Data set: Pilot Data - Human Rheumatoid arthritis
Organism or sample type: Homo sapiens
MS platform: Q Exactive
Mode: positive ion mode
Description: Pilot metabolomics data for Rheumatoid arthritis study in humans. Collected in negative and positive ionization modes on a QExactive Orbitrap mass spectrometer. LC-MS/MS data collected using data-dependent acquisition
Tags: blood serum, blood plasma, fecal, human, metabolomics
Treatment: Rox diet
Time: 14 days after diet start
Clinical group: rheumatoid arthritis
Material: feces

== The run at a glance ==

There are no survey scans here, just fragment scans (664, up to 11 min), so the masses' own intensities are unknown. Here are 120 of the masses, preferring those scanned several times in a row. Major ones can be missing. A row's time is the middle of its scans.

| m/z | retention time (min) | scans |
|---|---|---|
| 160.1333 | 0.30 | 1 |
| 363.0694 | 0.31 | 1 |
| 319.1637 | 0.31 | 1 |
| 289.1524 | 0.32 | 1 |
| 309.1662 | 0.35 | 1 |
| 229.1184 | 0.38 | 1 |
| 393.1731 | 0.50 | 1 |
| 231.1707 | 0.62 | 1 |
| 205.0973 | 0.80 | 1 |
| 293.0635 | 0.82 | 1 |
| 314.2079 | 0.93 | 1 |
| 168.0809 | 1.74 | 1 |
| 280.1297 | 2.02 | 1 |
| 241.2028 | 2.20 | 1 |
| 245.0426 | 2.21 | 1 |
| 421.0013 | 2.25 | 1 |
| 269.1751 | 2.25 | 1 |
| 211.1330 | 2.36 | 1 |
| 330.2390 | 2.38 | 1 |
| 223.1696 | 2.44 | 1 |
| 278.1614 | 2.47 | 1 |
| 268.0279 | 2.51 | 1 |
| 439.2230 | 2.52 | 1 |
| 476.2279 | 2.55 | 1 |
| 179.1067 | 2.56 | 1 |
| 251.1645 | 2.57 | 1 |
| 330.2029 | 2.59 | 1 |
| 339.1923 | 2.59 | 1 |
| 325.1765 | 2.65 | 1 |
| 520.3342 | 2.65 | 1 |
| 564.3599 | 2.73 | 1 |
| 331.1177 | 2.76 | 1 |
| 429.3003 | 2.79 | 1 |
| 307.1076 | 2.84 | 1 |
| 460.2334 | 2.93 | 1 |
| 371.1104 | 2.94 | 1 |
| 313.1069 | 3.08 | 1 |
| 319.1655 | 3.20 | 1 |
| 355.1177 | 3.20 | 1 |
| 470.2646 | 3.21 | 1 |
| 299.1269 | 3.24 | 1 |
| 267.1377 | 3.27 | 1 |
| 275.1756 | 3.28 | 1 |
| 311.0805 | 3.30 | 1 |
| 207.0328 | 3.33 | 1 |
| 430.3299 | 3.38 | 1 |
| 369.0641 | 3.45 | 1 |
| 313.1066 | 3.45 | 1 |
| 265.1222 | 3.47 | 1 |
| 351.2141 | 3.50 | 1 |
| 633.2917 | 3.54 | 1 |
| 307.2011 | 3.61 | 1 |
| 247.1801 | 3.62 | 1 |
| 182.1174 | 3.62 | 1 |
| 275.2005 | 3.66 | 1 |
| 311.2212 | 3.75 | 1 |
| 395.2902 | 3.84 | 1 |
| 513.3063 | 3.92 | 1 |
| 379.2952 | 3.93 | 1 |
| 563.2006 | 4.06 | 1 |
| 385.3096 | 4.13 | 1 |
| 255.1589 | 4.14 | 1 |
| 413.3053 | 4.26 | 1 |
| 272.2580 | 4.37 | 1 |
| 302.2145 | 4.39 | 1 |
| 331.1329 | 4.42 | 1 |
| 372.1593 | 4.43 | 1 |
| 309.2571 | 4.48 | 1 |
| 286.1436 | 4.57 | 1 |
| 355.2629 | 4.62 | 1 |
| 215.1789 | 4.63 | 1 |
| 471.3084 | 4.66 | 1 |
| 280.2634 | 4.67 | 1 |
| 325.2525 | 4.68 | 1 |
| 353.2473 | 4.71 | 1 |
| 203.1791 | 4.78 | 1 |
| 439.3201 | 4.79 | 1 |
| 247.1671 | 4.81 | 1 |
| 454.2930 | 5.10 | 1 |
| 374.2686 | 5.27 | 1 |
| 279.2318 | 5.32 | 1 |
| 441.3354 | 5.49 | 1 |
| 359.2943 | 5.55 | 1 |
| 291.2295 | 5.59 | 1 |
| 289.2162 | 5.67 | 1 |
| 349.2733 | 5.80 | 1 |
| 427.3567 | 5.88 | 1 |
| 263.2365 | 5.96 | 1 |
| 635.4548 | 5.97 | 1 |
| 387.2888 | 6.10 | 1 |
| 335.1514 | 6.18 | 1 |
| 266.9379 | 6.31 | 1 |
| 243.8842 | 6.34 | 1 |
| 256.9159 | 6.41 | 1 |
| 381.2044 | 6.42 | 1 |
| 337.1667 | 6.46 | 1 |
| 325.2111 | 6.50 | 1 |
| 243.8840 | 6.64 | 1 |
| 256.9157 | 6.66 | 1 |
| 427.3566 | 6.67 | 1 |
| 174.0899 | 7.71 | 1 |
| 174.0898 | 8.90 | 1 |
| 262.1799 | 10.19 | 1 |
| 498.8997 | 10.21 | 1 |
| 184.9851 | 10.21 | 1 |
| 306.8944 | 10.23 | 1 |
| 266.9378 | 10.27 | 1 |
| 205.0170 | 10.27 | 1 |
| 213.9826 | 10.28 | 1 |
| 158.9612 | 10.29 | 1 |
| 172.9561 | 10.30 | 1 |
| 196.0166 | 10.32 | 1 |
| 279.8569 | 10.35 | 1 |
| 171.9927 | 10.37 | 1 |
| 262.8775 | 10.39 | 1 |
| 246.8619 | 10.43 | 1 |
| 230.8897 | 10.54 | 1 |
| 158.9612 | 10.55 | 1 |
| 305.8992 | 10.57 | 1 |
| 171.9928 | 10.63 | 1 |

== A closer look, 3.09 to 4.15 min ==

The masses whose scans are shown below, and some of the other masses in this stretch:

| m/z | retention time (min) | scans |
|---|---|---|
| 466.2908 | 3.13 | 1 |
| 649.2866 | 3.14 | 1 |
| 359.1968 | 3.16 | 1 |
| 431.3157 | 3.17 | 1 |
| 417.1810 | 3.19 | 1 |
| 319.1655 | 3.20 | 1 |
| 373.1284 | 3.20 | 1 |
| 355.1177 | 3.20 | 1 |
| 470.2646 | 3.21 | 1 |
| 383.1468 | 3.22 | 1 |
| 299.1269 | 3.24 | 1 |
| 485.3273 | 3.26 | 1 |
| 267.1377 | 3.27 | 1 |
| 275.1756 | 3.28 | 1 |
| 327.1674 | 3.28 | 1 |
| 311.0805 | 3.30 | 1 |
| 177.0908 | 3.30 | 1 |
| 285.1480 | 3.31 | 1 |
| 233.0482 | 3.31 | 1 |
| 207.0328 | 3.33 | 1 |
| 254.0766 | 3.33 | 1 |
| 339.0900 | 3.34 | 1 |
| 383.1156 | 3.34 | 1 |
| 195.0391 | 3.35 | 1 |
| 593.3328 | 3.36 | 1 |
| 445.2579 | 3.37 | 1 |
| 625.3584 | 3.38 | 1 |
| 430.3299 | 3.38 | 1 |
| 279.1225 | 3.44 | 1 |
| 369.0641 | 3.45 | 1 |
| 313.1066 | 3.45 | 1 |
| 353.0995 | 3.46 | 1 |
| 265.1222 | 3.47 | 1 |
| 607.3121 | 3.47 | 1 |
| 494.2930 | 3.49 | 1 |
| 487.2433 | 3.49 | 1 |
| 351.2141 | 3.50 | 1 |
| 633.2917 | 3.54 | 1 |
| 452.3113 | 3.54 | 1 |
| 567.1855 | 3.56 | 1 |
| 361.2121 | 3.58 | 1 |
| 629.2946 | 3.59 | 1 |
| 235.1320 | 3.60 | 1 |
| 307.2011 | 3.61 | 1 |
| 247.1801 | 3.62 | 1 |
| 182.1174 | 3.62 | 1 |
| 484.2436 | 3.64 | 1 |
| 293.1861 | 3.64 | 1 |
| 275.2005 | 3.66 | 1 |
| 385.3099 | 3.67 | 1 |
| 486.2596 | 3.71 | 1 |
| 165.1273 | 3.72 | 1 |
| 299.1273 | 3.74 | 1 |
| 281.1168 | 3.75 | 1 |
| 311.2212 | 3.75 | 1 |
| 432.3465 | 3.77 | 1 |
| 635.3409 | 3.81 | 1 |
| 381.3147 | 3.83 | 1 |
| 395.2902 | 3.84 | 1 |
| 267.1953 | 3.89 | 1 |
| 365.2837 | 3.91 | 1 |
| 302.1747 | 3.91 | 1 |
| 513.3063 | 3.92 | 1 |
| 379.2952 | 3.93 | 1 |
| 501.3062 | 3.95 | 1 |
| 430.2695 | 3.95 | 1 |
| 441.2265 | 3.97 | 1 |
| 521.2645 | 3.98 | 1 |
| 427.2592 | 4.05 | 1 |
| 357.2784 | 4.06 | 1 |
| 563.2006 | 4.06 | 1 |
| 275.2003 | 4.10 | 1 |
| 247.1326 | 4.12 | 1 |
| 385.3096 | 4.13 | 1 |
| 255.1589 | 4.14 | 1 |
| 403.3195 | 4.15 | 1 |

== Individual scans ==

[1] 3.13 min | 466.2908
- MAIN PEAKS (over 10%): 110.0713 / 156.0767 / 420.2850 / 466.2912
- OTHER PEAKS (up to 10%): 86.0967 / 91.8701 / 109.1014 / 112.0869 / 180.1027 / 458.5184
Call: Tentative composition C24H40N3O6+.
Peak formulas, by exact mass: 86.0967: C5H12N+; 109.1014: C8H13+; 110.0713: C5H8N3+; 112.0869: C5H10N3+; 156.0767: C6H10N3O2+; 180.1027: C10H14NO2+; 420.2850: C23H38N3O4+; 466.2912: precursor

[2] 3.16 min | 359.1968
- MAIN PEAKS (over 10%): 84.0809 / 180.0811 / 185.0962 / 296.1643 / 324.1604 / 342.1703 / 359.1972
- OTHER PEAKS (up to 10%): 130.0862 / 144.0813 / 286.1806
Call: C20H27N2O4+; most likely C20H26N2O4 as [M+H]+. No structure assigned.
Peak formulas, by exact mass: 84.0809: C5H10N+; 130.0862: C6H12NO2+; 144.0813: C10H10N+; 180.0811: C13H10N+; 185.0962: C13H13O+; 286.1806: C18H24NO2+; 296.1643: C19H22NO2+; 324.1604: C20H22NO3+; 342.1703: C20H24NO4+; 359.1972: precursor
Candidates for C20H26N2O4 [M+H]+, with the chance of each: COc1ccc2cc(C(C)C(=O)NC(CCCCN)C(=O)O)ccc2c1, p=0.21; COc1ccc2cc(C(C)C(=O)NCCCCC(N)C(=O)O)ccc2c1, p=0.14; something else, p=0.65

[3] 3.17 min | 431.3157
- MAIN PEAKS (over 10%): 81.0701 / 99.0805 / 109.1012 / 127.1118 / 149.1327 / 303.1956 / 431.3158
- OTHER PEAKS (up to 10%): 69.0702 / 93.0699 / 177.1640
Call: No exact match. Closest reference: Ecdysone, CC(C(O)CCC(C)(C)O)C1CCC2(O)C3=CC(=O)C4CC(O)C(O)CC4(C)C3CCC12C ([M+H-2H2O]+ 429.2999), shifted by +2.0157 (+H2). That gives C27H43O4+. The scaffold is a hypothesis.
Peak formulas, by exact mass: 69.0702: C5H9+; 81.0701: C6H9+; 93.0699: C7H9+; 99.0805: C6H11O+; 109.1012: C8H13+; 149.1327: C11H17+; 177.1640: C13H21+; 303.1956: C19H27O3+; 431.3158: precursor

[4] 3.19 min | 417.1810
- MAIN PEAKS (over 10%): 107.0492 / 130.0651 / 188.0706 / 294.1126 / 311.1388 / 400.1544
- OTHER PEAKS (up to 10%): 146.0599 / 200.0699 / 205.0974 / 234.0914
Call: C25H25N2O4+; most likely C25H24N2O4 as [M+H]+. No structure assigned.
Peak formulas, by exact mass: 107.0492: C7H7O+; 130.0651: C9H8N+; 146.0599: C9H8NO+; 188.0706: C11H10NO2+; 200.0699: C12H10NO2+; 205.0974: C11H13N2O2+; 234.0914: C16H12NO+; 294.1126: C18H16NO3+; 311.1388: C18H19N2O3+; 400.1544: C25H22NO4+

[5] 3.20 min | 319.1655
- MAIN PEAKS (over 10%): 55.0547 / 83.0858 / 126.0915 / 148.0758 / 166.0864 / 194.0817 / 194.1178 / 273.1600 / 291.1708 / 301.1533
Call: C17H23N2O4+; most likely C17H22N2O4 as [M+H]+. No structure assigned.
Peak formulas, by exact mass: 55.0547: C4H7+; 83.0858: C6H11+; 126.0915: C7H12NO+; 148.0758: C9H10NO+; 166.0864: C9H12NO2+; 194.0817: C10H12NO3+; 194.1178: C11H16NO2+; 273.1600: C16H21N2O2+; 291.1708: C16H23N2O3+; 301.1533: C17H21N2O3+

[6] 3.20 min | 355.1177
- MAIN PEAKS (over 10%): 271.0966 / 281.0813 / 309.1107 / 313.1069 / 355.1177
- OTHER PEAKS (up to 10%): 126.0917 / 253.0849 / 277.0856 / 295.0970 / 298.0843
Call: The ion is C20H19O6+.
Peak formulas, by exact mass: 253.0849: C16H13O3+; 271.0966: C16H15O4+; 277.0856: C18H13O3+; 281.0813: C17H13O4+; 295.0970: C18H15O4+; 309.1107: C19H17O4+; 313.1069: C18H17O5+; 355.1177: precursor

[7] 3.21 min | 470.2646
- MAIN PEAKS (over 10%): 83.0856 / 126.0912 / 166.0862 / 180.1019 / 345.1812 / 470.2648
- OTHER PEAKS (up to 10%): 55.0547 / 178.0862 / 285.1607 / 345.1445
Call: The ion is C26H36N3O5+. Possibly formed in the source.
Peak formulas, by exact mass: 55.0547: C4H7+; 83.0856: C6H11+; 126.0912: C7H12NO+; 166.0862: C9H12NO2+; 178.0862: C10H12NO2+; 180.1019: C10H14NO2+; 285.1607: C17H21N2O2+; 345.1445: C18H21N2O5+; 345.1812: C19H25N2O4+; 470.2648: precursor

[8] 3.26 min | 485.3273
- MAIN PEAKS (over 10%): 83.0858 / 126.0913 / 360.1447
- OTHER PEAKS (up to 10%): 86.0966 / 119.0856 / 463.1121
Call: Small ions: 119.0856 C9H11+, 86.0966 C5H12N+, 83.0858 C6H11+.

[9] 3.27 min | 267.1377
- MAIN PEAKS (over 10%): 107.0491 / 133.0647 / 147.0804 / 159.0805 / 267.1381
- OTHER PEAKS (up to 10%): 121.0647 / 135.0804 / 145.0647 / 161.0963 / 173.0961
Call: The ion is C18H19O2+.
Peak formulas, by exact mass: 107.0491: C7H7O+; 121.0647: C8H9O+; 133.0647: C9H9O+; 147.0804: C10H11O+; 159.0805: C11H11O+; 173.0961: C12H13O+; 267.1381: precursor

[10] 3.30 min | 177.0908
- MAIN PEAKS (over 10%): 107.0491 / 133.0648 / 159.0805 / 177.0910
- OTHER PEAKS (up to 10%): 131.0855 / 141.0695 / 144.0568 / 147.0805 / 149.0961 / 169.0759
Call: The ion is C11H13O2+.
Peak formulas, by exact mass: 107.0491: C7H7O+; 131.0855: C10H11+; 133.0648: C9H9O+; 141.0695: C11H9+; 147.0805: C10H11O+; 149.0961: C10H13O+; 159.0805: C11H11O+; 177.0910: precursor
Candidates for C11H14O3 [M+H-H2O]+, with the chance of each: 5-(4-hydroxyphenyl) valeric acid, O=C(O)CCCCc1ccc(O)cc1, p=0.13; 5-(3-hydroxyphenyl)pentanoic Acid, O=C(O)CCCCc1cccc(O)c1, p=0.12; something else, p=0.75

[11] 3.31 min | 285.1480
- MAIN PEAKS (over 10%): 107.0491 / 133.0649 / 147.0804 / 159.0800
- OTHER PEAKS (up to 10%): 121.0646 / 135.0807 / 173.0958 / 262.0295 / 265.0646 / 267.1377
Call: Level 2: Enterodiol | C18H22O4 | [M+H-H2O]+ | c1c(O)cccc1CC(CO)C(CO)Cc1cccc(O)c1.
Peak formulas, by exact mass: 107.0491: C7H7O+; 121.0646: C8H9O+; 133.0649: C9H9O+; 135.0807: C9H11O+; 147.0804: C10H11O+; 159.0800: C11H11O+; 173.0958: C12H13O+; 267.1377: C18H19O2+

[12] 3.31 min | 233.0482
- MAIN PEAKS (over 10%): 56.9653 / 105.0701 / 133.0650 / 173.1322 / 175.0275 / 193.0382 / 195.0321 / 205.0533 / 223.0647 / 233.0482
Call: Reads as calcium adduct ion (CaC11H13O3+).

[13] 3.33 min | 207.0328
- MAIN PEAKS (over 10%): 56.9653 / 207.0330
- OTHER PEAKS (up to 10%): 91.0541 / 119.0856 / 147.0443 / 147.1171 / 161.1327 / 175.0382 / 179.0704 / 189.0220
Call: Reads as calcium adduct ion (CaC9H11O3+).

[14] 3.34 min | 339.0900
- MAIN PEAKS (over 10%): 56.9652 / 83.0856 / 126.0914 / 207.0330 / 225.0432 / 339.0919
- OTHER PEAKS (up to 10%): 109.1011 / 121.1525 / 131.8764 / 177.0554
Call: Reads as siloxane background ion.

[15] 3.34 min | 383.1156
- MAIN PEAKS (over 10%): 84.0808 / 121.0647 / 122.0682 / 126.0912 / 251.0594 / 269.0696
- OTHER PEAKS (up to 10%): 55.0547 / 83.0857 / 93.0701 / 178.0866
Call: Small ions: 93.0701 C7H9+, 84.0808 C5H10N+, 83.0857 C6H11+, 55.0547 C4H7+. Candidate ion formulas, none certain: C20H20N2O4P+, score 0.43; C21H20ClN2O3+, score 0.08.

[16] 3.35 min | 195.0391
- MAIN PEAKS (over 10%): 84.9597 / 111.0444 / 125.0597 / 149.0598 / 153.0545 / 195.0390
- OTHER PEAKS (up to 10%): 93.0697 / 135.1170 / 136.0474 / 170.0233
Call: Small ions: 111.0444 C6H7O2+.

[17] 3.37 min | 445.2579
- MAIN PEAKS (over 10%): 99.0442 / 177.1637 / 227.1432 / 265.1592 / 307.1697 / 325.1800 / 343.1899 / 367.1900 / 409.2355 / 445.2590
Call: Tentative composition C26H37O6+.
Peak formulas, by exact mass: 99.0442: C5H7O2+; 177.1637: C13H21+; 227.1432: C16H19O+; 265.1592: C19H21O+; 325.1800: C21H25O3+; 343.1899: C21H27O4+; 367.1900: C23H27O4+; 409.2355: C26H33O4+; 445.2590: precursor

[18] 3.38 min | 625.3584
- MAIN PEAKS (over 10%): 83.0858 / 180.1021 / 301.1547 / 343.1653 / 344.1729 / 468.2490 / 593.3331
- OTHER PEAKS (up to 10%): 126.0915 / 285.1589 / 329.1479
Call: C34H49N4O7+; most likely C34H48N4O7 as [M+H]+. No structure assigned.
Peak formulas, by exact mass: 83.0858: C6H11+; 126.0915: C7H12NO+; 180.1021: C10H14NO2+; 285.1589: C17H21N2O2+; 301.1547: C17H21N2O3+; 343.1653: C19H23N2O4+; 344.1729: C19H24N2O4+•; 468.2490: C26H34N3O5+; 593.3331: C33H45N4O6+

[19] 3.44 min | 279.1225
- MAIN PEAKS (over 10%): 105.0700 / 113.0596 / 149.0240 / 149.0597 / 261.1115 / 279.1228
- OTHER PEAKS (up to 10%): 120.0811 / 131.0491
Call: C15H19O5+; most likely C15H18O5 as [M+H]+. No structure assigned.
Peak formulas, by exact mass: 105.0700: C8H9+; 113.0596: C6H9O2+; 131.0491: C9H7O+; 149.0240: C8H5O3+; 149.0597: C9H9O2+; 261.1115: C15H17O4+; 279.1228: precursor
Candidates for C15H18O5 [M+H]+, with the chance of each: CC(CC(=O)CC(C)c1ccc(C(=O)O)cc1)C(=O)O (in silico), p=0.15; something else, p=0.85

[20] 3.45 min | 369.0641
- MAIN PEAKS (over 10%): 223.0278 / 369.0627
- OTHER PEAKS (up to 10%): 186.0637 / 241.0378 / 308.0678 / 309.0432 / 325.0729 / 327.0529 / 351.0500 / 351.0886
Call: Precursor loses C2H2O to 327.0529, C2H4O2 to 309.0432.

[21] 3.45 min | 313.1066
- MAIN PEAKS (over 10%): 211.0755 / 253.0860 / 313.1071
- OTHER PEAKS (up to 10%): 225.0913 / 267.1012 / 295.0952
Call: Tentative composition C18H17O5+.
Peak formulas, by exact mass: 211.0755: C14H11O2+; 253.0860: C16H13O3+; 313.1071: precursor

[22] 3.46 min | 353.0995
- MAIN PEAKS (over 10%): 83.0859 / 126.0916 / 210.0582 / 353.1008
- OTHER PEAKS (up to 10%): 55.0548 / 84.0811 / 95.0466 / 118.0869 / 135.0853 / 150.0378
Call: Small ions: 126.0916 C7H12NO+, 118.0869 C5H12NO2+, 84.0811 C5H10N+, 83.0859 C6H11+, 55.0548 C4H7+.

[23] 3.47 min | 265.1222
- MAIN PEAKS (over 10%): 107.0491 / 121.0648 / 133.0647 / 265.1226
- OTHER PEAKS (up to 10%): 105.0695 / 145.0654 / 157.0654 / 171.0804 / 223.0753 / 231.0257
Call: The ion is C18H17O2+.
Peak formulas, by exact mass: 107.0491: C7H7O+; 121.0648: C8H9O+; 133.0647: C9H9O+; 265.1226: precursor

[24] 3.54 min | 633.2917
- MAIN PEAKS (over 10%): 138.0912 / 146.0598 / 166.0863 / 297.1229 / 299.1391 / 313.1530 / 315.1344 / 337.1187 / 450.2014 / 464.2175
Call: The ion is C34H41N4O8+.
Peak formulas, by exact mass: 138.0912: C8H12NO+; 146.0598: C9H8NO+; 166.0863: C9H12NO2+; 297.1229: C17H17N2O3+; 299.1391: C17H19N2O3+; 313.1530: C18H21N2O3+; 315.1344: C17H19N2O4+; 337.1187: C19H17N2O4+; 450.2014: C25H28N3O5+; 464.2175: C26H30N3O5+

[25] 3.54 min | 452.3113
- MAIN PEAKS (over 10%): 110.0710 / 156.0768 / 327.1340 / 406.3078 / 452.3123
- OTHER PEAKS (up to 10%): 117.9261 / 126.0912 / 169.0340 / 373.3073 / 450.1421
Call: The ion is C24H42N3O5+.
Peak formulas, by exact mass: 110.0710: C5H8N3+; 126.0912: C7H12NO+; 156.0768: C6H10N3O2+; 406.3078: C23H40N3O3+; 452.3123: precursor
Candidates for C24H41N3O5 [M+H]+, with the chance of each: O=C(O)CCCCCCCCCCCCCCCCC(=O)NC(Cc1cnc[nH]1)C(=O)O (in silico), p=0.11; something else, p=0.89

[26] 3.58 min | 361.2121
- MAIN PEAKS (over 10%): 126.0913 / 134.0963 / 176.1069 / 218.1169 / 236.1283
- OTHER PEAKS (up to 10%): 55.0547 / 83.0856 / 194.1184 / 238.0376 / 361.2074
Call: Candidate ion formulas, none certain: C20H29N2O4+, score 0.76. If right, neutral C20H28N2O4, [M+H]+. If C20H29N2O4+: fragment formulas: 236.1283 C13H18NO3+, 218.1169 C13H16NO2+, 194.1184 C11H16NO2+, 176.1069 C11H14NO+, 134.0963 C9H12N+, 126.0913 C7H12NO+, 83.0856 C6H11+, 55.0547 C4H7+.

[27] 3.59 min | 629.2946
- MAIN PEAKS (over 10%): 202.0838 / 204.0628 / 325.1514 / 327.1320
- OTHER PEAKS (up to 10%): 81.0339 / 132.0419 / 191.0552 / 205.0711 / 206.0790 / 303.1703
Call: C33H42N4NaO7+; most likely C33H42N4O7 as [M+Na]+. No structure assigned. Likely class: Tetrapyrroles and derivatives.
Peak formulas, by exact mass: 81.0339: C5H5O+; 132.0419: C6H7NNaO+; 191.0552: C7H11O6+; 202.0838: C10H13NNaO2+; 204.0628: C9H11NNaO3+; 206.0790: C9H13NNaO3+; 327.1320: C16H20N2NaO4+

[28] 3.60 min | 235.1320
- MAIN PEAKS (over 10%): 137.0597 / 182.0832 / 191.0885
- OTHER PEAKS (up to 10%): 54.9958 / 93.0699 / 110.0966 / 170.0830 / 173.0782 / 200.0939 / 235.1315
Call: C14H19O3+; most likely C14H18O3 as [M+H]+. No structure assigned.
Peak formulas, by exact mass: 137.0597: C8H9O2+; 235.1315: precursor

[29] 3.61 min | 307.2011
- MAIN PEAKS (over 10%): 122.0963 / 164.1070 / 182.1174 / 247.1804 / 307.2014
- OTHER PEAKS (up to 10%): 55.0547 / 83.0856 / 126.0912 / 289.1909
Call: Tentative composition C17H27N2O3+.
Peak formulas, by exact mass: 83.0856: C6H11+; 122.0963: C8H12N+; 126.0912: C7H12NO+; 164.1070: C10H14NO+; 182.1174: C10H16NO2+; 247.1804: C15H23N2O+; 307.2014: precursor

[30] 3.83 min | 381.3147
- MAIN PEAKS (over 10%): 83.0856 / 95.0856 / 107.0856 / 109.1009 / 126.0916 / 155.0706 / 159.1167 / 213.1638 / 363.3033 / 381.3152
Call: Tentative composition C27H41O+.
Peak formulas, by exact mass: 83.0856: C6H11+; 95.0856: C7H11+; 107.0856: C8H11+; 109.1009: C8H13+; 159.1167: C12H15+; 213.1638: C16H21+; 363.3033: C27H39+; 381.3152: precursor

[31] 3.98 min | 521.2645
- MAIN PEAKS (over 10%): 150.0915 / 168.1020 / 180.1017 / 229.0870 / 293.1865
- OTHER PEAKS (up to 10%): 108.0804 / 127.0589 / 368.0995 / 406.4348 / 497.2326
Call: Tentative composition C30H37N2O6+. This ion alone may not settle the call.
Peak formulas, by exact mass: 108.0804: C7H10N+; 150.0915: C9H12NO+; 168.1020: C9H14NO2+; 180.1017: C10H14NO2+; 229.0870: C14H13O3+; 293.1865: C16H25N2O3+

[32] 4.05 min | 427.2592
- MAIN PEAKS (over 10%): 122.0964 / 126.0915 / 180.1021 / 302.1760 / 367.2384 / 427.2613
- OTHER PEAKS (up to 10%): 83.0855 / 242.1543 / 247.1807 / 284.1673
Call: Tentative composition C25H35N2O4+.
Peak formulas, by exact mass: 83.0855: C6H11+; 122.0964: C8H12N+; 126.0915: C7H12NO+; 180.1021: C10H14NO2+; 242.1543: C16H20NO+; 247.1807: C15H23N2O+; 302.1760: C18H24NO3+; 367.2384: C23H31N2O2+; 427.2613: precursor

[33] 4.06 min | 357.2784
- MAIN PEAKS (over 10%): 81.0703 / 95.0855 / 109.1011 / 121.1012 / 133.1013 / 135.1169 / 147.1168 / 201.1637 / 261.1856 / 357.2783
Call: The ion is C24H37O2+.
Peak formulas, by exact mass: 81.0703: C6H9+; 95.0855: C7H11+; 109.1011: C8H13+; 121.1012: C9H13+; 133.1013: C10H13+; 135.1169: C10H15+; 147.1168: C11H15+; 201.1637: C15H21+; 261.1856: C17H25O2+; 357.2783: precursor
Candidates for C24H40O4 [M+H-2H2O]+, with the chance of each: Isodeoxycholic acid, CC(CCC(=O)O)C1CCC2C3C(O)CC4CCCCC4(C)C3CC(O)C12C, p=0.24; Deoxycholic acid, CC(CCC(=O)O)C1CCC2C3CCC4CC(O)CCC4(C)C3CC(O)C12C, p=0.05; CC(CCC(=O)O)C1CC(O)C2C3CCC4CC(O)CCC4(C)C3CCC12C, p=0.04; something else, p=0.67

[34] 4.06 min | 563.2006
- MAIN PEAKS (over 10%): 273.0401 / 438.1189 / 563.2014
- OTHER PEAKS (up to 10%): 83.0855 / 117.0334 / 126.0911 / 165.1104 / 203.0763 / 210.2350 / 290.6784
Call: Small ions: 83.0855 C6H11+. Candidate ion formulas, none certain: C28H32N2NaO9+, score 0.18.

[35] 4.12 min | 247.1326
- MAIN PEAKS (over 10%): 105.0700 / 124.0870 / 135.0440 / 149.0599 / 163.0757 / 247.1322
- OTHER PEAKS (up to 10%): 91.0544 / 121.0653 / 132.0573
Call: The ion is C15H19O3+.

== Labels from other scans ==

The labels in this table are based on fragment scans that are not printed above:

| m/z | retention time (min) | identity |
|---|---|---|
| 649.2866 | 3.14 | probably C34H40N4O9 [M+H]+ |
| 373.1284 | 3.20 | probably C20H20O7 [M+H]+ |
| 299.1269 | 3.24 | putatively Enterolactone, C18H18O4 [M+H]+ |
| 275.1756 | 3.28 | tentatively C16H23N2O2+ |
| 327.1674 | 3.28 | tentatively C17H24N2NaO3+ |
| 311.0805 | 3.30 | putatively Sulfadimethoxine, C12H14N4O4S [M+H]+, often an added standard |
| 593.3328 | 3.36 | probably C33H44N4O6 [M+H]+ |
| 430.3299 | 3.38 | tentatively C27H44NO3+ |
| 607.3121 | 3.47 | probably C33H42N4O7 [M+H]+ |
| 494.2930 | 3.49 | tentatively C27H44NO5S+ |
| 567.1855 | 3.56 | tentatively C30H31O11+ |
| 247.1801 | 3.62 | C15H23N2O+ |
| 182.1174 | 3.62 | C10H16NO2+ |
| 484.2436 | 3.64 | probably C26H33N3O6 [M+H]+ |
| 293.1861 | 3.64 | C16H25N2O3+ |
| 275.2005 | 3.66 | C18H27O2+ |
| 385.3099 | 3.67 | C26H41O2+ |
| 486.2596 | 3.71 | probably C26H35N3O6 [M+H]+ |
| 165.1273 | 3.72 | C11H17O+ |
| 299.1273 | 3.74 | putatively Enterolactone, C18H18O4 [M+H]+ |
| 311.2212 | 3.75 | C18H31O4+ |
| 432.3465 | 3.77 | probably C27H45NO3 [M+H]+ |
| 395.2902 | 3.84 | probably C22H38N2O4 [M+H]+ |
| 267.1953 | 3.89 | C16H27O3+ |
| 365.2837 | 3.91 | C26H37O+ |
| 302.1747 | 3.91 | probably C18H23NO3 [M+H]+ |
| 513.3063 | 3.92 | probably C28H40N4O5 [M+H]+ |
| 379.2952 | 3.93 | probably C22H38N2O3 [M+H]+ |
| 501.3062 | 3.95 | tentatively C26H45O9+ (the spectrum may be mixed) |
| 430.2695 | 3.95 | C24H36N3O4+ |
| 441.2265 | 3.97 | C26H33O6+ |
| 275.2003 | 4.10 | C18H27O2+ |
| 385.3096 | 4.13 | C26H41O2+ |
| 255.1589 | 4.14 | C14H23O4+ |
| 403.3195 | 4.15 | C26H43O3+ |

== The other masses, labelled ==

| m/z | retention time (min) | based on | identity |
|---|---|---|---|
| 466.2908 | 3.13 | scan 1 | tentatively C24H40N3O6+ |
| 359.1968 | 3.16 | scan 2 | probably C20H26N2O4 [M+H]+ |
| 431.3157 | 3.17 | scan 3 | C27H43O4+ |
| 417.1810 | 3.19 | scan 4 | probably C25H24N2O4 [M+H]+ |
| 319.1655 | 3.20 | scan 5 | probably C17H22N2O4 [M+H]+ |
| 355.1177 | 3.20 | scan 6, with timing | probably [M+H-H2O]+ of the molecule that gives 373.1284 (C20H20O7) |
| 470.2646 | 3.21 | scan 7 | probably C26H36N3O5+ |
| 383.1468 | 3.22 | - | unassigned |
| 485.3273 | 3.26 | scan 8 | unassigned |
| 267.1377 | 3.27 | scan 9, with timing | probably [M+H-2H2O]+ of the molecule that gives 285.1480 (putatively Enterodiol) |
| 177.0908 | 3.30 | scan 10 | C11H13O2+ |
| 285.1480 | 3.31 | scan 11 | putatively Enterodiol, C18H22O4 [M+H-H2O]+ |
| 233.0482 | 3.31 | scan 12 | probably a calcium adduct ion |
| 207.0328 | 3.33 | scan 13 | probably a calcium adduct ion |
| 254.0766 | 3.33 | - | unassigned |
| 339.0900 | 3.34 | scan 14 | probably a siloxane background ion |
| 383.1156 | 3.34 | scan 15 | unassigned |
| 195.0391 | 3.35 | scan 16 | unassigned |
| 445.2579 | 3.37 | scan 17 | tentatively C26H37O6+ |
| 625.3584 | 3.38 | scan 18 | probably C34H48N4O7 [M+H]+ |
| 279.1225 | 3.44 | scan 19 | probably C15H18O5 [M+H]+ |
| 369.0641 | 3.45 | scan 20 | unassigned |
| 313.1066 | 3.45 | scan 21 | tentatively C18H17O5+ |
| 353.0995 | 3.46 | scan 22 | unassigned |
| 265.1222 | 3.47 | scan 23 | C18H17O2+ |
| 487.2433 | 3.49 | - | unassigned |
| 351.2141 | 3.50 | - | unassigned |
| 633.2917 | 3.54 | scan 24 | C34H41N4O8+ |
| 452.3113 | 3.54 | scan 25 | C24H42N3O5+ |
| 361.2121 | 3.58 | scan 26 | unassigned |
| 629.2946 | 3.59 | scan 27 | probably C33H42N4O7 [M+Na]+ |
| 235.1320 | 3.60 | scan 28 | probably C14H18O3 [M+H]+ |
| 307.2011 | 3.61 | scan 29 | tentatively C17H27N2O3+ |
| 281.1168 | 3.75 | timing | probably [M+H-H2O]+ of the molecule that gives 299.1273 (putatively Enterolactone) |
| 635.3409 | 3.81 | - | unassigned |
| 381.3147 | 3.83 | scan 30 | tentatively C27H41O+ |
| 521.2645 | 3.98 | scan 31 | tentatively C30H37N2O6+ |
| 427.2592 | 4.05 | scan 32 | tentatively C25H35N2O4+ |
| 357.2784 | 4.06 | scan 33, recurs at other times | C24H37O2+ (perhaps background, or a peak's tail) |
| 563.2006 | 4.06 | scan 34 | unassigned |
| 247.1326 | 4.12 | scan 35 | probably C15H19O3+ |

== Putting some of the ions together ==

- At 3.20 min, 2 masses probably come from one molecule, C20H20O7: 373.1284 [M+H]+ and 355.1177 [M+H-H2O]+.
- At 3.31 min, 2 masses probably come from one molecule, putatively Enterodiol (C18H22O4): 285.1480 [M+H-H2O]+ and 267.1377 [M+H-2H2O]+.
- At 3.74 min, 2 masses probably come from one molecule, putatively Enterolactone (C18H18O4): 299.1273 [M+H]+ and 281.1168 [M+H-H2O]+.